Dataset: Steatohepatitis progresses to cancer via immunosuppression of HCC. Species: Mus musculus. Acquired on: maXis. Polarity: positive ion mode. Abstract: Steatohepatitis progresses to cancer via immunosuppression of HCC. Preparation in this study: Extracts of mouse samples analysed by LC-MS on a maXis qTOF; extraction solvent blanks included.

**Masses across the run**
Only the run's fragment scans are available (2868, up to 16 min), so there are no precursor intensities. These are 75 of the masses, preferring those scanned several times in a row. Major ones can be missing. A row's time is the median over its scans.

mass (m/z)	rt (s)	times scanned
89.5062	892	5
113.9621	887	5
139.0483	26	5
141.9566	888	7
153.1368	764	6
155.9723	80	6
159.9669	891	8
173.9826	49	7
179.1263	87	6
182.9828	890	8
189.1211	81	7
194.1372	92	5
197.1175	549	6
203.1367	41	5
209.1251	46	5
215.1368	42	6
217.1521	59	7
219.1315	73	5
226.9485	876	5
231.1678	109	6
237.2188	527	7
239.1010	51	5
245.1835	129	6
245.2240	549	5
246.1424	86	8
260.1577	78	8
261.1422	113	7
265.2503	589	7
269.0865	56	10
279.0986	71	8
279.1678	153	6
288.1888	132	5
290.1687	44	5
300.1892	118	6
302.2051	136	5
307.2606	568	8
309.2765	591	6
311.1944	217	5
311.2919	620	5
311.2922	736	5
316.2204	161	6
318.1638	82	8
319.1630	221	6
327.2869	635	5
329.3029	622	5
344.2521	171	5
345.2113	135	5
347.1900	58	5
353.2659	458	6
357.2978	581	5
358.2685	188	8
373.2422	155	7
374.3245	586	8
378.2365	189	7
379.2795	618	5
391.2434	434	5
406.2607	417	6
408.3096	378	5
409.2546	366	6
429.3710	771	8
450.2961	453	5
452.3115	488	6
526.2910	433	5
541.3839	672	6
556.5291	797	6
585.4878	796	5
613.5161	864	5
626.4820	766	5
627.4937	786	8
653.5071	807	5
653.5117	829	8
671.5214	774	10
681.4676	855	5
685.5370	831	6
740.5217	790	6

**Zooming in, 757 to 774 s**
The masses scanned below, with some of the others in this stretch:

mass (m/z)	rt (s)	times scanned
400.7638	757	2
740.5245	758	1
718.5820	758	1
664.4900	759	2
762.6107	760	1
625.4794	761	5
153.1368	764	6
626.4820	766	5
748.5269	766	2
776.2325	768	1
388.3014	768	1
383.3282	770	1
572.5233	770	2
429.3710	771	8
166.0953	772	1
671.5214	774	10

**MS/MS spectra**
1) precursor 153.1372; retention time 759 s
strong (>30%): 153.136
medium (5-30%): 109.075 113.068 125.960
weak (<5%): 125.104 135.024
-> Composition C9H17N2+; not identified further.

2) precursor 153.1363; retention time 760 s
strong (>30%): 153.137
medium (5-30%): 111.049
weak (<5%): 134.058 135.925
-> Ion formula probably C9H17N2+. A better scan would help confirm this.

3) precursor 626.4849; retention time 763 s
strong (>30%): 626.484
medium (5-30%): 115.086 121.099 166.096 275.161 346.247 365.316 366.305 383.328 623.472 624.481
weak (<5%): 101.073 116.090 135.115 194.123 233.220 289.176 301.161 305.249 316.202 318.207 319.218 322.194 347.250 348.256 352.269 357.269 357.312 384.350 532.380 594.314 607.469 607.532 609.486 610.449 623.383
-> Ion formula probably C40H65O5+. The selected precursor is its M+1 isotope peak.

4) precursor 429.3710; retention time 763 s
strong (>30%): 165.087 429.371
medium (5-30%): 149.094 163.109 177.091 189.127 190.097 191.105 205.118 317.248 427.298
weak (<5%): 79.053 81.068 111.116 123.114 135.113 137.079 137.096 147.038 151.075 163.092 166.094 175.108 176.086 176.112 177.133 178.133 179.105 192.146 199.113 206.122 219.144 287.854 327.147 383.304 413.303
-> Composition C29H49O2+; not identified further.

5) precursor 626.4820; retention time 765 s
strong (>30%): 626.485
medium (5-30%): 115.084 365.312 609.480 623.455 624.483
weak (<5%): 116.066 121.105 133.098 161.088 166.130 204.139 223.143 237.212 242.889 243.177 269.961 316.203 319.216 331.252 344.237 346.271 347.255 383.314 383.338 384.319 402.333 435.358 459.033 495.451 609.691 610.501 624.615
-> Ion formula probably C40H65O5+. The selected precursor is its M+1 isotope peak.

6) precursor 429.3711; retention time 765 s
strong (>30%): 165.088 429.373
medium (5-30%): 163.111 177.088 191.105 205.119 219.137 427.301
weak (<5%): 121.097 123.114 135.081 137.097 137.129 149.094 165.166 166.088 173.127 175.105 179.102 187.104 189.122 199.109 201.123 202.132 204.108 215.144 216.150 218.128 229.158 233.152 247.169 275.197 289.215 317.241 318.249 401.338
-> Ion formula probably C29H49O2+. (p = 0.82).
Annotated peaks:
- 429.373 C29H49O2+ (precursor)
- 289.215 C19H29O2+ loss of C10H20
- 275.197 C18H27O2+ loss of C11H22
- 247.169 C16H23O2+ loss of C13H26
- 229.158 C16H21O+
- 219.137 C14H19O2+
- 205.119 C13H17O2+
- 191.105 C12H15O2+
- 177.088 C11H13O2+
- 165.088 C10H13O2+
- 163.111 C11H15O+
- 149.094 C10H13O+
- 123.114 C9H15+

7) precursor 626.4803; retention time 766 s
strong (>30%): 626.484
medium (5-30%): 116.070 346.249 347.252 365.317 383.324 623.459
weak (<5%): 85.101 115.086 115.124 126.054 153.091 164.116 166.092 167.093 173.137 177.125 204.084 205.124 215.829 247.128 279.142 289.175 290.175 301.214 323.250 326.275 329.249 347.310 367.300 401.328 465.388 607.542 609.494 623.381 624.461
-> Ion formula probably C40H65O5+. The selected precursor is its M+1 isotope peak.

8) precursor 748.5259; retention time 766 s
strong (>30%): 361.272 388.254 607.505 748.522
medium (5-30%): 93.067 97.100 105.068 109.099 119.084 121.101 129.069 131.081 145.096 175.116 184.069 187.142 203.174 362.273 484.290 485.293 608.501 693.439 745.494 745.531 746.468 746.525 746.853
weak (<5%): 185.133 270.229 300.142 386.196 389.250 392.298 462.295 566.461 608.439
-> Composition C43H75NO7P+; not identified further. (p = 0.92). Class: Glycerophospholipids.
Annotated peaks:
- 748.522 C43H75NO7P+ (precursor)
- 608.439 C35H63NO5P+ loss of C8H12O2
- 607.505 C41H67O3+ loss of C2H8NO4P
- 566.461 C34H65NO3P+ loss of C9H10O4
- 462.295 C23H45NO6P+
- 388.254 C20H39NO4P+
- 361.272 C23H37O3+
- 129.069 C10H9+
- 121.101 C9H13+
- 119.084 C9H11+
- 109.099 C8H13+
- 105.068 C8H9+
- 97.100 C7H13+

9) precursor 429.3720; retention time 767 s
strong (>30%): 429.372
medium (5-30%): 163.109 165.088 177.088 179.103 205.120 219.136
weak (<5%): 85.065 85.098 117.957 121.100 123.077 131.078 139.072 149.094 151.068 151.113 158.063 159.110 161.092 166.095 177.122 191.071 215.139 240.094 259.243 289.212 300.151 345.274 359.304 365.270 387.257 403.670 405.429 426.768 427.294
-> Ion formula probably C29H49O2+. (p = 0.61).
Annotated peaks:
- 429.372 C29H49O2+ (precursor)
- 345.274 C23H37O2+ loss of C6H12
- 289.212 C19H29O2+ loss of C10H20
- 219.136 C14H19O2+
- 215.139 C15H19O+
- 205.120 C13H17O2+
- 179.103 C11H15O2+
- 177.088 C11H13O2+
- 165.088 C10H13O2+
- 163.109 C11H15O+
- 149.094 C10H13O+
- 139.072 C8H11O2+
- 121.100 C9H13+
- 85.065 C5H9O+

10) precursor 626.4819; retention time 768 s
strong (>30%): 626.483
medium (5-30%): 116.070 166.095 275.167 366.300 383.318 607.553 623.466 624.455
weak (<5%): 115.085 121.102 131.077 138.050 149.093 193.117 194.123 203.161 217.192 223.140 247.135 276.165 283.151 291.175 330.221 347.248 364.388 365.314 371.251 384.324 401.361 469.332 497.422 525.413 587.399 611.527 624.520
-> By mass alone: 116.070 C5H10NO2+, 115.085 C5H11N2O+.

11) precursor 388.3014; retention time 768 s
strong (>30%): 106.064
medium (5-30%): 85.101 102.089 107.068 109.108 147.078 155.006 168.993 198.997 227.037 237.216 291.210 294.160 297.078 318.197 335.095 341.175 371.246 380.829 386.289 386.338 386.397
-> Candidate ion formulas, none certain: C21H42NO5+ 0.15. By mass alone: 85.101 C6H13+.

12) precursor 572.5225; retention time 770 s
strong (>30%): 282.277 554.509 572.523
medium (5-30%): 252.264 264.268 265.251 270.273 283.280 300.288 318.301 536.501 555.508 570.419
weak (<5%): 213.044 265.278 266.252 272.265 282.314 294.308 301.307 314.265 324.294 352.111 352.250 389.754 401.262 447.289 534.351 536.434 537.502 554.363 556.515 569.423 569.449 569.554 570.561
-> C34H70NO5+; most likely C34H69NO5 as [M+H]+. No structure assigned. (p = 0.94). Class: Sphingolipids.
Annotated peaks:
- 572.523 C34H70NO5+ (precursor)
- 554.509 C34H68NO4+ loss of H2O
- 536.501 C34H66NO3+ loss of 2 H2O
- 314.265 C18H36NO3+
- 301.307 C19H41O2+
- 300.288 C18H38NO2+
- 282.314 C19H40N+
- 282.277 C18H36NO+
- 265.251 C18H33O+
- 264.268 C18H34N+
- 252.264 C17H34N+

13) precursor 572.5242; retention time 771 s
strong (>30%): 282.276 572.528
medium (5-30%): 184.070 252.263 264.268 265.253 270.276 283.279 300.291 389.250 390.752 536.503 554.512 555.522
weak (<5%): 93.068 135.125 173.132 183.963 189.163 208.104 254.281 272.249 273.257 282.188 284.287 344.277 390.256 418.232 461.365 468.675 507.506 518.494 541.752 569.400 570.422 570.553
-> Candidate ion formulas, none certain: C34H70NO5+ 0.88. Top candidate: [M+H]+ of C34H69NO5. Under C34H70NO5+: fragments: 554.512 C34H68NO4+, 536.503 C34H66NO3+, 344.277 C19H38NO4+, 282.276 C18H36NO+, 273.257 C20H33+, 270.276 C17H36NO+, 264.268 C18H34N+, 254.281 C17H36N+, 189.163 C14H21+, 173.132 C13H17+, 93.068 C7H9+. Losses from the precursor: H2O to 554.512, 2 H2O to 536.503, 3 H2O to 518.494.

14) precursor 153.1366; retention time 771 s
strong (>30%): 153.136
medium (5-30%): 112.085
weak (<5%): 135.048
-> Composition C9H17N2+; not identified further. A better scan would help confirm this.

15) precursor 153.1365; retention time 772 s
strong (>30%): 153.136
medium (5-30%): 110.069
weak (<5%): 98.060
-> Composition C9H17N2+; not identified further. A better scan would help confirm this.

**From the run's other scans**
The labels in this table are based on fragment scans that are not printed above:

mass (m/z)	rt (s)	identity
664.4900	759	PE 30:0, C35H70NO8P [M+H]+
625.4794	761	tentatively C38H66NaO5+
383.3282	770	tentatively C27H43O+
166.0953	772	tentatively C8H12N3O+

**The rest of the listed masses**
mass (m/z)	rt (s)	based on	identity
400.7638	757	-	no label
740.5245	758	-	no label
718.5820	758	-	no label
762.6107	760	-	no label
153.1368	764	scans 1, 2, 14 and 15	probably C9H17N2+
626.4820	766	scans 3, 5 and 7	perhaps an isotope peak of C40H65O5+
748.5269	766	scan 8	C43H75NO7P+
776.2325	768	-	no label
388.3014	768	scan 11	no label
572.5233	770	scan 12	probably C34H69NO5 [M+H]+
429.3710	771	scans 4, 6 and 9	probably C29H49O2+
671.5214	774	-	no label